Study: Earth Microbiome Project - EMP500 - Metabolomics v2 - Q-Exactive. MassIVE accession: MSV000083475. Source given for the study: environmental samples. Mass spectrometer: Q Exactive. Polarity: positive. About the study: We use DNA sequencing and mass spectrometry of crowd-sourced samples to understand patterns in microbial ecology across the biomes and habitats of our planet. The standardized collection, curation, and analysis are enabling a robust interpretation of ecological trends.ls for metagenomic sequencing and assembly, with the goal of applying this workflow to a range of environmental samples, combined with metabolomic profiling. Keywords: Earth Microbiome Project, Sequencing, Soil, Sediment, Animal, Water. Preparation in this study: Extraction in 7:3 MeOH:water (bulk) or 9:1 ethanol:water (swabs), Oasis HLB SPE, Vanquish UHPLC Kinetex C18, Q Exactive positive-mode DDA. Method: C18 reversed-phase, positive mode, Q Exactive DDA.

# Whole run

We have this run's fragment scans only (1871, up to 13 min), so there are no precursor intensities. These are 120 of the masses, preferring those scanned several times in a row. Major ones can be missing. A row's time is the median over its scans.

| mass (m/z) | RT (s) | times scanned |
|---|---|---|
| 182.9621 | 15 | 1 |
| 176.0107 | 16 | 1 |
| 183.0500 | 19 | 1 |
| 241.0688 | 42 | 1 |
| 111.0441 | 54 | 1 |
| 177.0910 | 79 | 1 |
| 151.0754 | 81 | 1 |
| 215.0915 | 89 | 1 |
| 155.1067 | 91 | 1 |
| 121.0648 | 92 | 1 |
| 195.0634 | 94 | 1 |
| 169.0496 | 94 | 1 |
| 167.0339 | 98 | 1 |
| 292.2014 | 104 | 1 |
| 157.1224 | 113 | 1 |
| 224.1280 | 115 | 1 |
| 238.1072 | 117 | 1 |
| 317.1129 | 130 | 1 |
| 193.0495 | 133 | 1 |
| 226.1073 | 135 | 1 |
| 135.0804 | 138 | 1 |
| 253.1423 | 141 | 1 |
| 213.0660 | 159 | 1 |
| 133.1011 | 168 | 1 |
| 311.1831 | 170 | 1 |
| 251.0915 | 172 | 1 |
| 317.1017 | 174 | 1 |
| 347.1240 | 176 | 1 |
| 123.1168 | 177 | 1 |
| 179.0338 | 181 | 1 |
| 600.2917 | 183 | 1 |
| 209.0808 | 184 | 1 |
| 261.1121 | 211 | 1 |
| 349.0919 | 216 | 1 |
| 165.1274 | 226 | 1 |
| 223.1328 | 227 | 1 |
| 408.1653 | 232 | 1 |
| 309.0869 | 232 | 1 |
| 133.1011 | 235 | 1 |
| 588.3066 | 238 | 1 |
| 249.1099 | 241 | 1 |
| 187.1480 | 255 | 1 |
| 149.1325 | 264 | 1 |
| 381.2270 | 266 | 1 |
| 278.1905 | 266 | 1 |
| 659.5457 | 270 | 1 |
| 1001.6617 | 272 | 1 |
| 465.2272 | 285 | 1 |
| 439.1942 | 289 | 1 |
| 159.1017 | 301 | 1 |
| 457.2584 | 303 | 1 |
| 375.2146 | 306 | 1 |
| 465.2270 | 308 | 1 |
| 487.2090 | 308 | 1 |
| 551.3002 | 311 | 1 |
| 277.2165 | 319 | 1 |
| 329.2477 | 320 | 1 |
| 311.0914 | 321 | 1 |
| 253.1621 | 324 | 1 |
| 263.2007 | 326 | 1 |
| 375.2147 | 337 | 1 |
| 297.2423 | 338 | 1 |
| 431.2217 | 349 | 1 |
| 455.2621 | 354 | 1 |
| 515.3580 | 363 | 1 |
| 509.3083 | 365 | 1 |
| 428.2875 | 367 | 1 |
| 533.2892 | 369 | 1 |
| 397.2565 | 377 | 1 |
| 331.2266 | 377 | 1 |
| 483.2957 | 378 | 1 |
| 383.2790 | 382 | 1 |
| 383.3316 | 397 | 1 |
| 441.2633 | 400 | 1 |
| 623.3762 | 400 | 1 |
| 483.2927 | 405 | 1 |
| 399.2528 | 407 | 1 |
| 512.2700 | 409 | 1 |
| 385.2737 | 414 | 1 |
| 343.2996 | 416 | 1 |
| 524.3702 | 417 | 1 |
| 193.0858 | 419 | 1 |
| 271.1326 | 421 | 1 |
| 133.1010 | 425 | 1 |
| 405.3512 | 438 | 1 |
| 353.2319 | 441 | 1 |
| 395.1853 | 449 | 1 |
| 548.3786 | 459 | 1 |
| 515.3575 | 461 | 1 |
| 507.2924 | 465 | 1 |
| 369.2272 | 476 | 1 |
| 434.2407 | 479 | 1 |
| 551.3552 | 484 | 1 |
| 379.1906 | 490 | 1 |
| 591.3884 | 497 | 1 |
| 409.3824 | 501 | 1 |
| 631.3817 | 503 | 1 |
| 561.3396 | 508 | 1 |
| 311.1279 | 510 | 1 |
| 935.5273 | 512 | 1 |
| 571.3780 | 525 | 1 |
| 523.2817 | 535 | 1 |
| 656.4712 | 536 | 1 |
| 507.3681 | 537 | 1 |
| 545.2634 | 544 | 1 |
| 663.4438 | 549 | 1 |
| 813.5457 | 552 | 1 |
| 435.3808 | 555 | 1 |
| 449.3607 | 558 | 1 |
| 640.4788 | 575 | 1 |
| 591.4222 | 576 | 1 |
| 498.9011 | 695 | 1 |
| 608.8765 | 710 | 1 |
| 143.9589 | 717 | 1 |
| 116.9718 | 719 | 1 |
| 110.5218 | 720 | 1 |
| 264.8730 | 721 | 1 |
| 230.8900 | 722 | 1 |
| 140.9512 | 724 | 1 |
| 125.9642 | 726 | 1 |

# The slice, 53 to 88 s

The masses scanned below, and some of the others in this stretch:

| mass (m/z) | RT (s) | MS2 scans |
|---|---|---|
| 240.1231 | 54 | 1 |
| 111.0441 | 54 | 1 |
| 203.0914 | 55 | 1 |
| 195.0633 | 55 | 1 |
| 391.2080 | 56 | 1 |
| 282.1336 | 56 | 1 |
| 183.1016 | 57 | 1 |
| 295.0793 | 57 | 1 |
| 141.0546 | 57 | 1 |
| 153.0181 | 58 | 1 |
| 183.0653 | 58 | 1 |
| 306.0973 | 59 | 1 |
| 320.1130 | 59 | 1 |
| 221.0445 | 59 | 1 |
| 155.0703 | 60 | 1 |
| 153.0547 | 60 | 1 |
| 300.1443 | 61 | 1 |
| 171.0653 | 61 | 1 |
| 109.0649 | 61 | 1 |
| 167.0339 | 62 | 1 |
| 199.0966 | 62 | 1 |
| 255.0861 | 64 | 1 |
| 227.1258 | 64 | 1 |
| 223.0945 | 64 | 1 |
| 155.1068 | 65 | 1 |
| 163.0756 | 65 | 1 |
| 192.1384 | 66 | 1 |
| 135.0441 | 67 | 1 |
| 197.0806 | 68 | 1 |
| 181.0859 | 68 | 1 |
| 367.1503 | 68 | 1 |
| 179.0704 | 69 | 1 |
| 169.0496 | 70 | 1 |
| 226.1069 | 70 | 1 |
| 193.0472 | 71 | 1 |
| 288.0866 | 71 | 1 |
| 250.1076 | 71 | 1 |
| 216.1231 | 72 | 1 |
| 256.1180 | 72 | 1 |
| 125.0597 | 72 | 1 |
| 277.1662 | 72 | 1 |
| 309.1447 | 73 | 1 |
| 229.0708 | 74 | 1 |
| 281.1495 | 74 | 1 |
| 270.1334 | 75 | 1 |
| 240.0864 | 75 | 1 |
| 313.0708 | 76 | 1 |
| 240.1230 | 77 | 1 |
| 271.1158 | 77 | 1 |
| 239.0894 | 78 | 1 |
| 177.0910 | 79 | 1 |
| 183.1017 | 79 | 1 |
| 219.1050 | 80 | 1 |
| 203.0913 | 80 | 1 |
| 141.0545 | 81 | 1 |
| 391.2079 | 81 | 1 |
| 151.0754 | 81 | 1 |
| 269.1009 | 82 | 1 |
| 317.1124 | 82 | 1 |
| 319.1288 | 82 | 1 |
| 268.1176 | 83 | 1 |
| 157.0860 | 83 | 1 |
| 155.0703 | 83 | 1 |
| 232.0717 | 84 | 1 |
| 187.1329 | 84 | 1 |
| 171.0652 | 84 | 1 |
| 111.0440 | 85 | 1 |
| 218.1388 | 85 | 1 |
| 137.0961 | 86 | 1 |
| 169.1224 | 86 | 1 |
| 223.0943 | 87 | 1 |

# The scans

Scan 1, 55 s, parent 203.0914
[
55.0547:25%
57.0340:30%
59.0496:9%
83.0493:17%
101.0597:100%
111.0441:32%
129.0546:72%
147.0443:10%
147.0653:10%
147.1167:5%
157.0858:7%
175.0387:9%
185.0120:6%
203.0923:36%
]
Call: Composition C9H15O5+; not identified further. (p = 1.00).
Structure candidates for C9H16O6 [M+H-H2O]+, most likely first: 6-(2,3-dihydroxypropoxy)-6-oxohexanoic acid, O=C(O)CCCCC(=O)OCC(O)CO: 0.09; O=C(O)CCCCC(=O)OCCC(O)O (in silico): 0.04; other: 0.87
Fragment ions: 55.0547 C4H7+; 57.0340 C3H5O+; 59.0496 C3H7O+; 83.0493 C5H7O+; 101.0597 C5H9O2+; 111.0441 C6H7O2+; 129.0546 C6H9O3+; 147.0653 C6H11O4+; 157.0858 C8H13O3+; 203.0923 C9H15O5+ (precursor)

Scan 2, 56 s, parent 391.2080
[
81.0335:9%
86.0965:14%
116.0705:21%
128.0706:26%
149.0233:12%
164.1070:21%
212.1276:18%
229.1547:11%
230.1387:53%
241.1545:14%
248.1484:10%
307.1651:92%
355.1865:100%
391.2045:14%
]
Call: Ion C17H31N2O8+, likely [M+H]+ of C17H30N2O8; structure open. (p = 0.96).
Structure candidates for C17H30N2O8 [M+H]+, most likely first: CC(C)CC(NCC(=O)C(O)C(O)C(O)CO)C(=O)N1CCCC1C(=O)O (in silico): 0.15; other: 0.85
Fragment ions: 81.0335 C5H5O+; 86.0965 C5H12N+; 116.0705 C5H10NO2+; 128.0706 C6H10NO2+; 149.0233 C8H5O3+; 164.1070 C10H14NO+; 212.1276 C11H18NO3+; 229.1547 C11H21N2O3+; 230.1387 C11H20NO4+; 241.1545 C12H21N2O3+; 248.1484 C11H22NO5+; 307.1651 C16H23N2O4+; 355.1865 C17H27N2O6+; 391.2045 C17H31N2O8+ (precursor)

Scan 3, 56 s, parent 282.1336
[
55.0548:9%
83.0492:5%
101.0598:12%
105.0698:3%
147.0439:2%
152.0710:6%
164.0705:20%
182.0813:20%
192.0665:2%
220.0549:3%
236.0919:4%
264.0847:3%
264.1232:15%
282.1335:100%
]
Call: Best ion formula, uncertain: C14H20NO5+. (p = 0.66).
Fragment ions: 55.0548 C4H7+; 83.0492 C5H7O+; 101.0598 C5H9O2+; 105.0698 C8H9+; 147.0439 C9H7O2+; 152.0710 C8H10NO2+; 164.0705 C9H10NO2+; 182.0813 C9H12NO3+; 192.0665 C10H10NO3+; 236.0919 C12H14NO4+; 264.1232 C14H18NO4+; 282.1335 C14H20NO5+ (precursor)

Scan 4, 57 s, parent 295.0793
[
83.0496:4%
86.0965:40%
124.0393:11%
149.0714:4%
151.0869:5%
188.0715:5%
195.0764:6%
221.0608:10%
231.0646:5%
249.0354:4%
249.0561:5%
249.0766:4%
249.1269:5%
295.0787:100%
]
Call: Low-mass fragments fit 124.0393 C6H6NO2+, 86.0965 C5H12N+, 83.0496 C5H7O+.

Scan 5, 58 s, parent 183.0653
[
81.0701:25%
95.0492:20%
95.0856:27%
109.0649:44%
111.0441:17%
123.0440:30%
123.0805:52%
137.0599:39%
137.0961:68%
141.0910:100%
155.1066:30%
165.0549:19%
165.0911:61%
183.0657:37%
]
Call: Ion C9H11O4+, likely [M+H]+ of C9H10O4; structure open. (p = 0.72).
Fragment ions: 81.0701 C6H9+; 95.0492 C6H7O+; 95.0856 C7H11+; 109.0649 C7H9O+; 111.0441 C6H7O2+; 123.0440 C7H7O2+; 137.0599 C8H9O2+; 165.0549 C9H9O3+; 183.0657 C9H11O4+ (precursor)

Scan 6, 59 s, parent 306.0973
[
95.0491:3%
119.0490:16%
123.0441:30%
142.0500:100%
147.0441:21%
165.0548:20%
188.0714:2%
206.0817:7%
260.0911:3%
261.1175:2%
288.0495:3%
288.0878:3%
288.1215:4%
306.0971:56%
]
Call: Ion C15H16NO6+, likely [M+H]+ of C15H15NO6; structure open. (p = 0.98).
Structure candidates for C15H15NO6 [M+H]+, most likely first: CCOc1c(NC(Cc2ccc(O)cc2)C(=O)O)c(=O)c1=O: 0.24; O=C(O)C(Cc1ccc(O)cc1)n1cc(O)c(=O)cc1CO (in silico): 0.07; O=C(O)C(Cc1ccc(O)cc1)Nc1c(O)cc(O)cc1O (in silico): 0.03; other: 0.66
Fragment ions: 119.0490 C8H7O+; 123.0441 C7H7O2+; 142.0500 C6H8NO3+; 147.0441 C9H7O2+; 165.0548 C9H9O3+; 206.0817 C11H12NO3+; 306.0971 C15H16NO6+ (precursor)

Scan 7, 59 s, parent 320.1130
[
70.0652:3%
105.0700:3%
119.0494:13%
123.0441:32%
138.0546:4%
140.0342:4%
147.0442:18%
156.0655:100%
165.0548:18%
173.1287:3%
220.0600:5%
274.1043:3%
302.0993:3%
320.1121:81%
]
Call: Best ion formula, uncertain: C16H18NO6+. (p = 0.58).
Fragment ions: 119.0494 C8H7O+; 123.0441 C7H7O2+; 138.0546 C7H8NO2+; 147.0442 C9H7O2+; 156.0655 C7H10NO3+; 165.0548 C9H9O3+; 220.0600 C11H10NO4+; 320.1121 C16H18NO6+ (precursor)

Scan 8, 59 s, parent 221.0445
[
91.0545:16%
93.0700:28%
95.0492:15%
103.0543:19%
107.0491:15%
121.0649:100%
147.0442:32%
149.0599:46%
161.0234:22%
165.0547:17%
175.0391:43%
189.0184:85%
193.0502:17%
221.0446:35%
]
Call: Composition C11H9O5+; not identified further. (p = 0.99).
Fragment ions: 91.0545 C7H7+; 103.0543 C8H7+; 107.0491 C7H7O+; 121.0649 C8H9O+; 147.0442 C9H7O2+; 149.0599 C9H9O2+; 161.0234 C9H5O3+; 165.0547 C9H9O3+; 175.0391 C10H7O3+; 193.0502 C10H9O4+; 221.0446 C11H9O5+ (precursor)

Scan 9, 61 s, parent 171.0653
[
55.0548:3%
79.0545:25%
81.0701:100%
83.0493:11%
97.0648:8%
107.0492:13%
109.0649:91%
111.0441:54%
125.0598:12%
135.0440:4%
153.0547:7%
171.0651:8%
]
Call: Composition C8H11O4+; not identified further. Another ion of the same compound would help confirm this. (p = 0.98).
Fragment ions: 79.0545 C6H7+; 81.0701 C6H9+; 83.0493 C5H7O+; 97.0648 C6H9O+; 107.0492 C7H7O+; 109.0649 C7H9O+; 111.0441 C6H7O2+; 125.0598 C7H9O2+; 135.0440 C8H7O2+; 153.0547 C8H9O3+; 171.0651 C8H11O4+ (precursor)

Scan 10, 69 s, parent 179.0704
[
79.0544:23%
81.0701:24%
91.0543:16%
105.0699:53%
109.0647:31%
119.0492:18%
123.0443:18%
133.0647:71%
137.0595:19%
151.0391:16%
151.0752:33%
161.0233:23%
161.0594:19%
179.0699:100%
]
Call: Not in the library, but it fragments like 2-(hydroxymethyl)benzoic acid (O=C(O)c1ccccc1CO) offset by +26.0157 = +C2H2. That gives C10H10O3 ([M+H]+). The link is tentative.
Fragment ions: 79.0544 C6H7+; 81.0701 C6H9+; 91.0543 C7H7+; 105.0699 C8H9+; 109.0647 C7H9O+; 119.0492 C8H7O+; 123.0443 C7H7O2+; 133.0647 C9H9O+; 137.0595 C8H9O2+; 151.0752 C9H11O2+; 161.0594 C10H9O2+; 179.0699 C10H11O3+ (precursor)

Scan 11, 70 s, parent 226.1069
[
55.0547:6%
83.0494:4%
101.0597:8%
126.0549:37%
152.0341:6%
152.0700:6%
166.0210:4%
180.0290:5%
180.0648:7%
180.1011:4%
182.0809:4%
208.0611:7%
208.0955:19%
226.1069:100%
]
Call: Ion C11H16NO4+, likely [M+H]+ of C11H15NO4; structure open. (p = 0.91).
Structure candidates for C11H15NO4 [M+H]+, most likely first: 5-(3-hydroxy-2-methyl-4-oxo-1-pyridinyl)pentanoic acid, Cc1c(O)c(=O)ccn1CCCCC(=O)O: 0.04; Cc1cc(O)cc(=O)n1CCCCC(=O)O (in silico): 0.04; 4-(3,4-dimethyl-2,5-dioxopyrrol-1-yl)pentanoic acid, CC1=C(C)C(=O)N(C(C)CCC(=O)O)C1=O: 0.03; other: 0.89
Fragment ions: 55.0547 C4H7+; 83.0494 C5H7O+; 101.0597 C5H9O2+; 126.0549 C6H8NO2+; 152.0341 C7H6NO3+; 152.0700 C8H10NO2+; 180.0648 C9H10NO3+; 180.1011 C10H14NO2+; 182.0809 C9H12NO3+; 226.1069 C11H16NO4+ (precursor)

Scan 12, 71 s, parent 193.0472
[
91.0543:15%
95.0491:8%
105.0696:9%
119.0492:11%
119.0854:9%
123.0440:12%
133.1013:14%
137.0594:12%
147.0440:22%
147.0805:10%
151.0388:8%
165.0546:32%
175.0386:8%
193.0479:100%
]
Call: Composition C8H10NaO4+; not identified further. Another ion of the same compound would help confirm this.

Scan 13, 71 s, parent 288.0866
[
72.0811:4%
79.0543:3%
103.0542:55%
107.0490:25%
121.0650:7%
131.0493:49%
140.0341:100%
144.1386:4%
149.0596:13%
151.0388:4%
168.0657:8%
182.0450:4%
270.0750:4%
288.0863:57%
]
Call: Ion C15H14NO5+, likely [M+H]+ of C15H13NO5; structure open. (p = 0.94).
Structure candidates for C15H13NO5 [M+H]+, most likely first: O=C(OC(Cc1ccccc1)C(=O)O)c1cccnc1O (in silico): 0.17; O=C(O)c1ccc(=O)n(C(Cc2ccccc2)C(=O)O)c1: 0.10; other: 0.73
Fragment ions: 103.0542 C8H7+; 107.0490 C7H7O+; 121.0650 C8H9O+; 131.0493 C9H7O+; 140.0341 C6H6NO3+; 149.0596 C9H9O2+; 168.0657 C8H10NO3+; 182.0450 C8H8NO4+; 288.0863 C15H14NO5+ (precursor)

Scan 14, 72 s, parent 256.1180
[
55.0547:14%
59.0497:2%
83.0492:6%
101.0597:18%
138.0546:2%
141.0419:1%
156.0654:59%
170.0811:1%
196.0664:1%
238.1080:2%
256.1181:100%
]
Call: Ion C12H18NO5+, likely [M+H]+ of C12H17NO5; structure open. (p = 0.86).
Fragment ions: 55.0547 C4H7+; 83.0492 C5H7O+; 101.0597 C5H9O2+; 138.0546 C7H8NO2+; 156.0654 C7H10NO3+; 256.1181 C12H18NO5+ (precursor)

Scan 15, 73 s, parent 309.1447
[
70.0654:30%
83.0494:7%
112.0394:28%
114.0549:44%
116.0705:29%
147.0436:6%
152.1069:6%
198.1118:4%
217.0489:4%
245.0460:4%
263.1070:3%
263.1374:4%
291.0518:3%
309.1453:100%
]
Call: Ion C15H21N2O5+, likely [M+H]+ of C15H20N2O5; structure open. (p = 0.76).
Fragment ions: 70.0654 C4H8N+; 83.0494 C5H7O+; 112.0394 C5H6NO2+; 114.0549 C5H8NO2+; 116.0705 C5H10NO2+; 147.0436 C9H7O2+; 152.1069 C9H14NO+; 198.1118 C10H16NO3+; 217.0489 C12H9O4+; 309.1453 C15H21N2O5+ (precursor)

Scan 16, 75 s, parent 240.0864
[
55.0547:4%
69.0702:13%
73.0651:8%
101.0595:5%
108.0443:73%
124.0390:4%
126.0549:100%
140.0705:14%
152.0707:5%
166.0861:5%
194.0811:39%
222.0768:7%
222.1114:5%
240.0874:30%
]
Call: Ion C11H14NO5+, likely [M+H]+ of C11H13NO5; structure open. (p = 0.74).
Fragment ions: 55.0547 C4H7+; 69.0702 C5H9+; 73.0651 C4H9O+; 101.0595 C5H9O2+; 108.0443 C6H6NO+; 126.0549 C6H8NO2+; 140.0705 C7H10NO2+; 152.0707 C8H10NO2+; 166.0861 C9H12NO2+; 194.0811 C10H12NO3+; 222.0768 C11H12NO4+; 240.0874 C11H14NO5+ (precursor)

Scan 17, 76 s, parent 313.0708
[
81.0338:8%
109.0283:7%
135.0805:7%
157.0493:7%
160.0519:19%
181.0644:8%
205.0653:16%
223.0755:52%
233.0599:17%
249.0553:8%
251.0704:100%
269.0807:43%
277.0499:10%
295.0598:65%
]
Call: Tentative: 4-(3,4-dihydroxyphenyl)-6,7-dihydroxynaphthalene-2-carboxylic acid (C17H12O6, [M+H]+), O=C(O)c1cc(-c2ccc(O)c(O)c2)c2cc(O)c(O)cc2c1, or a close isomer.
Fragment ions: 160.0519 C10H8O2+•; 181.0644 C13H9O+; 205.0653 C15H9O+; 223.0755 C15H11O2+; 233.0599 C16H9O2+; 249.0553 C16H9O3+; 251.0704 C16H11O3+; 269.0807 C16H13O4+; 277.0499 C17H9O4+; 295.0598 C17H11O5+

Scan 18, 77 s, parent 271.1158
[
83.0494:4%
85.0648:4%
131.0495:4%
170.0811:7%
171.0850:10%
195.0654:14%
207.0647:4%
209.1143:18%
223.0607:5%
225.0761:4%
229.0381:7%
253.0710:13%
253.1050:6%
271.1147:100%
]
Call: Neutral losses: H2O to 253.1050. Low-mass fragments fit 85.0648 C5H9O+, 83.0494 C5H7O+.

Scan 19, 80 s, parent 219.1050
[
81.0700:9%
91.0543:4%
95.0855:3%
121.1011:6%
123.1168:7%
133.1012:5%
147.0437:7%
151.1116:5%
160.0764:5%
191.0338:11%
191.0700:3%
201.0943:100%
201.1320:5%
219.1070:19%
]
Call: Best ion formula, uncertain: C10H19O3S+. (p = 0.59).
Fragment ions: 81.0700 C6H9+; 91.0543 C7H7+; 123.1168 C9H15+; 133.1012 C10H13+; 151.1116 C10H15O+; 201.0943 C10H17O2S+; 219.1070 C10H19O3S+ (precursor)

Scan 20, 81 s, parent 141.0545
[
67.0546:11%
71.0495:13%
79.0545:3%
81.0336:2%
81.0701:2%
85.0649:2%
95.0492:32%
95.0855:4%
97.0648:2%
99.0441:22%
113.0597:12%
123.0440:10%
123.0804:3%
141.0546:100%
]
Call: Composition C7H9O3+; not identified further. (p = 0.99).
Fragment ions: 67.0546 C5H7+; 71.0495 C4H7O+; 79.0545 C6H7+; 81.0336 C5H5O+; 85.0649 C5H9O+; 95.0492 C6H7O+; 97.0648 C6H9O+; 99.0441 C5H7O2+; 113.0597 C6H9O2+; 123.0440 C7H7O2+; 141.0546 C7H9O3+ (precursor)

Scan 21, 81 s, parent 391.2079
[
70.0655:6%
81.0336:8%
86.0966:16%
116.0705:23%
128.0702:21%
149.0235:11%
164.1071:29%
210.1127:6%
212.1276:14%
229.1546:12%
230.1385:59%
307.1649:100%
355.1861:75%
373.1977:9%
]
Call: Ion C17H31N2O8+, likely [M+H]+ of C17H30N2O8; structure open. (p = 0.97).
Structure candidates for C17H30N2O8 [M+H]+, most likely first: CC(C)CC(NCC(=O)C(O)C(O)C(O)CO)C(=O)N1CCCC1C(=O)O (in silico): 0.15; other: 0.85
Fragment ions: 70.0655 C4H8N+; 81.0336 C5H5O+; 86.0966 C5H12N+; 116.0705 C5H10NO2+; 128.0702 C6H10NO2+; 149.0235 C8H5O3+; 164.1071 C10H14NO+; 210.1127 C11H16NO3+; 212.1276 C11H18NO3+; 229.1546 C11H21N2O3+; 230.1385 C11H20NO4+; 307.1649 C16H23N2O4+; 355.1861 C17H27N2O6+; 373.1977 C17H29N2O7+

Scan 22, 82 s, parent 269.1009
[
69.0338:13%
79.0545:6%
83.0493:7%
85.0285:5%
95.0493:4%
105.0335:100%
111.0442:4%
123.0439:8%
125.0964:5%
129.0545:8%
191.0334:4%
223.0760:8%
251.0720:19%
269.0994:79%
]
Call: Low-mass fragments fit 129.0545 C6H9O3+, 123.0439 C7H7O2+, 83.0493 C5H7O+, 79.0545 C6H7+, 69.0338 C4H5O+.

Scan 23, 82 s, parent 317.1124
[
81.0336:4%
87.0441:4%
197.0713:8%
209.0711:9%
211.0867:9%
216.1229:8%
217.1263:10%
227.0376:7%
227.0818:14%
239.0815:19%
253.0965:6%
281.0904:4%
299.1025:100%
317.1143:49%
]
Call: Ion C16H17N2O5+, likely [M+H]+ of C16H16N2O5; structure open. (p = 0.93).
Fragment ions: 81.0336 C5H5O+; 87.0441 C4H7O2+; 197.0713 C12H9N2O+; 209.0711 C13H9N2O+; 211.0867 C13H11N2O+; 227.0818 C13H11N2O2+; 239.0815 C14H11N2O2+; 253.0965 C15H13N2O2+; 299.1025 C16H15N2O4+; 317.1143 C16H17N2O5+ (precursor)

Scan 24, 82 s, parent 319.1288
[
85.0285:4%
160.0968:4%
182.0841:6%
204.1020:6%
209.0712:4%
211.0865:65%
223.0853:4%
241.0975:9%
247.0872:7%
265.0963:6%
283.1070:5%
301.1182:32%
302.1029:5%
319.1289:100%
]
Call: Ion C16H19N2O5+, likely [M+H]+ of C16H18N2O5; structure open. (p = 0.97).
Structure candidates for C16H18N2O5 [M+H]+, most likely first: 1-(1H-perimidin-2-yl)pentane-1,2,3,4,5-pentol, OCC(O)C(O)C(O)C(O)C1=Nc2cccc3cccc(c23)N1: 0.16; 1-(9H-pyrido[3,4-b]indol-1-yl)pentane-1,2,3,4,5-pentol, OCC(O)C(O)C(O)C(O)c1nccc2c1[nH]c1ccccc12 (in silico): 0.13; 1-(1H-benzo[f]benzimidazol-2-yl)pentane-1,2,3,4,5-pentol, OCC(O)C(O)C(O)C(O)c1nc2cc3ccccc3cc2[nH]1: 0.13; OCc1cc2c([nH]c3ccccc32)c(C(O)C(O)C(O)CO)n1: 0.06; other: 0.52
Fragment ions: 85.0285 C4H5O2+; 160.0968 C7H14NO3+; 204.1020 C12H14NO2+; 209.0712 C13H9N2O+; 211.0865 C13H11N2O+; 241.0975 C14H13N2O2+; 247.0872 C16H11N2O+; 265.0963 C16H13N2O2+; 283.1070 C16H15N2O3+; 301.1182 C16H17N2O4+; 302.1029 C16H16NO5+; 319.1289 C16H19N2O5+ (precursor)

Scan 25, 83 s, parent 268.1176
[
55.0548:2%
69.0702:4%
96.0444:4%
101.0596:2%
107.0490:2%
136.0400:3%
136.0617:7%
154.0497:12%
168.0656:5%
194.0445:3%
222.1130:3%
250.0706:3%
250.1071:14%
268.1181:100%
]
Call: Ion C13H18NO5+, likely [M+H]+ of C13H17NO5; structure open. (p = 0.94).
Structure candidates for C13H17NO5 [M+H]+, most likely first: O=C(CCCCCO)Nc1ccc(O)c(C(=O)O)c1 (in silico): 0.16; 2-[(2,3-dihydroxybenzoyl)amino]-3-methylpentanoic acid, CCC(C)C(NC(=O)c1cccc(O)c1O)C(=O)O: 0.04; other: 0.80
Fragment ions: 55.0548 C4H7+; 69.0702 C5H9+; 96.0444 C5H6NO+; 101.0596 C5H9O2+; 107.0490 C7H7O+; 136.0400 C7H6NO2+; 154.0497 C7H8NO3+; 168.0656 C8H10NO3+; 194.0445 C9H8NO4+; 222.1130 C12H16NO3+; 250.1071 C13H16NO4+; 268.1181 C13H18NO5+ (precursor)

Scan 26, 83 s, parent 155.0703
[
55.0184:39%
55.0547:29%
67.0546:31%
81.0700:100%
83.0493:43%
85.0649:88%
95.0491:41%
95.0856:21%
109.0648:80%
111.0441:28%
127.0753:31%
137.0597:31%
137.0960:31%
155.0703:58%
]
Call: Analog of 2-(hydroxymethyl)benzoic acid (O=C(O)c1ccccc1CO); mass difference +2.0157, +H2. Formula C8H10O3, [M+H]+. Reads as two more hydrogens (a reduced form). Treat the relationship as a lead only.
Fragment ions: 55.0184 C3H3O+; 55.0547 C4H7+; 67.0546 C5H7+; 81.0700 C6H9+; 83.0493 C5H7O+; 85.0649 C5H9O+; 95.0491 C6H7O+; 109.0648 C7H9O+; 111.0441 C6H7O2+; 127.0753 C7H11O2+; 137.0597 C8H9O2+; 155.0703 C8H11O3+ (precursor)

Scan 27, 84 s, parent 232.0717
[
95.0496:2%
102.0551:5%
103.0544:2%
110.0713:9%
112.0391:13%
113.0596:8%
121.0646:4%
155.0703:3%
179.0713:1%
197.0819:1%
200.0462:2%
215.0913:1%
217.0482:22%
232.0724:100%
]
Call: Formula C11H9N3O3 ([M+H]+), rings plus double bonds: 9. No structure assigned.
Fragment ions: 95.0496 C6H7O+; 103.0544 C8H7+; 112.0391 C5H6NO2+; 121.0646 C8H9O+; 200.0462 C10H6N3O2+; 217.0482 C10H7N3O3+•; 232.0724 C11H10N3O3+ (precursor)

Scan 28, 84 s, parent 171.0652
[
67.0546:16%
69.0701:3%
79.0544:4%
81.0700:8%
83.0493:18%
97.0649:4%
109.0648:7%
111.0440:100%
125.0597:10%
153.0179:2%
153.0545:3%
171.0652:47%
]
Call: Composition C8H11O4+; not identified further. (p = 1.00).
Fragment ions: 67.0546 C5H7+; 81.0700 C6H9+; 83.0493 C5H7O+; 97.0649 C6H9O+; 109.0648 C7H9O+; 111.0440 C6H7O2+; 125.0597 C7H9O2+; 171.0652 C8H11O4+ (precursor)

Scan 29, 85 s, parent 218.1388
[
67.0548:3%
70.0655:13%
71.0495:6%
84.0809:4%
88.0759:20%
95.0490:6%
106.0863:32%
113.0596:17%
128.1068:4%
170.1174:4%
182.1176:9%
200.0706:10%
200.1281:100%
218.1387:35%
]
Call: Composition C10H20NO4+; not identified further. (p = 1.00).
Fragment ions: 70.0655 C4H8N+; 71.0495 C4H7O+; 88.0759 C4H10NO+; 95.0490 C6H7O+; 106.0863 C4H12NO2+; 113.0596 C6H9O2+; 170.1174 C9H16NO2+; 182.1176 C10H16NO2+; 200.1281 C10H18NO3+; 218.1387 C10H20NO4+ (precursor)

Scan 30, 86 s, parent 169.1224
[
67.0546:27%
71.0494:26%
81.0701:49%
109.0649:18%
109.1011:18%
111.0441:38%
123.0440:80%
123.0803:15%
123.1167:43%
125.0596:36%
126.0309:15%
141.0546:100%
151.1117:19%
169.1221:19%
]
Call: Composition C10H17O2+; not identified further. (p = 1.00).
Fragment ions: 67.0546 C5H7+; 71.0494 C4H7O+; 81.0701 C6H9+; 109.0649 C7H9O+; 109.1011 C8H13+; 111.0441 C6H7O2+; 123.0803 C8H11O+; 123.1167 C9H15+; 125.0596 C7H9O2+; 151.1117 C10H15O+; 169.1221 C10H17O2+ (precursor)

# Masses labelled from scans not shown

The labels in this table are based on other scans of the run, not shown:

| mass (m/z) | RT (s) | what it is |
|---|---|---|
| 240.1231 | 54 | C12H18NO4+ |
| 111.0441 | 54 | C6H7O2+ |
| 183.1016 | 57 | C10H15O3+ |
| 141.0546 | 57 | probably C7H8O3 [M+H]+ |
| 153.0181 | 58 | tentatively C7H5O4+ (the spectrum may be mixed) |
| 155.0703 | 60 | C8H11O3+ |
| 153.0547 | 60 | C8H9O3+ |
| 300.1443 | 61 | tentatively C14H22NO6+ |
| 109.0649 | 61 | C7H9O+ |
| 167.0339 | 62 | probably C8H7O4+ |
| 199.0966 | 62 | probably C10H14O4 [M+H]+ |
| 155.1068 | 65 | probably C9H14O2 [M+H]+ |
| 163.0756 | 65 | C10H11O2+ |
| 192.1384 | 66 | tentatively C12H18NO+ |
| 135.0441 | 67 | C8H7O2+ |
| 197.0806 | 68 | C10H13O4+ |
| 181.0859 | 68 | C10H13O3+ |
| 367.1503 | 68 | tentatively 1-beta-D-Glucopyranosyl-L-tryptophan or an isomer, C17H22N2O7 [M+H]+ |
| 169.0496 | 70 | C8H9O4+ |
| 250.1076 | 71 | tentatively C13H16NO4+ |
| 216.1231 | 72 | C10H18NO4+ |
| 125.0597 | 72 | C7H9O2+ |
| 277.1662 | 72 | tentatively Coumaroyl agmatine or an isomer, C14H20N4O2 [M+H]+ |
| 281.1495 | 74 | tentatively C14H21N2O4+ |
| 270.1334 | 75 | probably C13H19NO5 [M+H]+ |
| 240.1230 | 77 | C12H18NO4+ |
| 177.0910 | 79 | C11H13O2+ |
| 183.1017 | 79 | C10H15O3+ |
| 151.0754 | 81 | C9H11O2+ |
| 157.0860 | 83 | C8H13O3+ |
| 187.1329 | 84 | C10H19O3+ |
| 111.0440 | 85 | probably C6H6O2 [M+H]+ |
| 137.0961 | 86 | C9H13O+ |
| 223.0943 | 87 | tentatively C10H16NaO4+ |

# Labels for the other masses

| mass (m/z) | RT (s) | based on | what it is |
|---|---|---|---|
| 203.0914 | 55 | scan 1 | C9H15O5+ |
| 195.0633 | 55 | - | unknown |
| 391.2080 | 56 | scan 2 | probably C17H30N2O8 [M+H]+ |
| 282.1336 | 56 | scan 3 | tentatively C14H20NO5+ |
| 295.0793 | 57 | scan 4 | unknown |
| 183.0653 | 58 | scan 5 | probably C9H10O4 [M+H]+ |
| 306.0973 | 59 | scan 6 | probably C15H15NO6 [M+H]+ |
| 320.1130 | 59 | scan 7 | tentatively C16H18NO6+ |
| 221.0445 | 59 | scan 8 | C11H9O5+ |
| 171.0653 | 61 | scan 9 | probably C8H11O4+ |
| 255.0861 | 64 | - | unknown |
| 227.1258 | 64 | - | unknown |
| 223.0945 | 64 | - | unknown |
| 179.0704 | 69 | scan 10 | probably C10H10O3 [M+H]+ |
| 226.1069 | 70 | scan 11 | probably C11H15NO4 [M+H]+ |
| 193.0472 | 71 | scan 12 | probably C8H10NaO4+ |
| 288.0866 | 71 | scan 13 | probably C15H13NO5 [M+H]+ |
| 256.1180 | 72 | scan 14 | probably C12H17NO5 [M+H]+ |
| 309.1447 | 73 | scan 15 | probably C15H20N2O5 [M+H]+ |
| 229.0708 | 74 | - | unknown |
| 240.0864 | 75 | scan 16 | probably C11H13NO5 [M+H]+ |
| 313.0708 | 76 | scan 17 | tentatively 4-(3,4-dihydroxyphenyl)-6,7-dihydroxynaphthalene-2-carboxylic acid or an isomer, C17H12O6 [M+H]+ |
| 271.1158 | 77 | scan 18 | unknown |
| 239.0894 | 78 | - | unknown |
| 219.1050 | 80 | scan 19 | tentatively C10H19O3S+ |
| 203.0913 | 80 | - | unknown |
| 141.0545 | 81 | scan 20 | C7H9O3+ |
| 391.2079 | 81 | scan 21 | probably C17H30N2O8 [M+H]+ |
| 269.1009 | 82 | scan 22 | unknown |
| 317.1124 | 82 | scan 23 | probably C16H16N2O5 [M+H]+ |
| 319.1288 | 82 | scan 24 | probably C16H18N2O5 [M+H]+ |
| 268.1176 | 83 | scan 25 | probably C13H17NO5 [M+H]+ |
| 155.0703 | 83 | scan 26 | probably C8H10O3 [M+H]+ |
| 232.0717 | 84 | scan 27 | probably C11H9N3O3 [M+H]+ |
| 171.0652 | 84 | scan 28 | C8H11O4+ |
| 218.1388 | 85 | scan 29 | C10H20NO4+ |
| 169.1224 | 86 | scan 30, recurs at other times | C10H17O2+ (perhaps background, or a peak's tail) |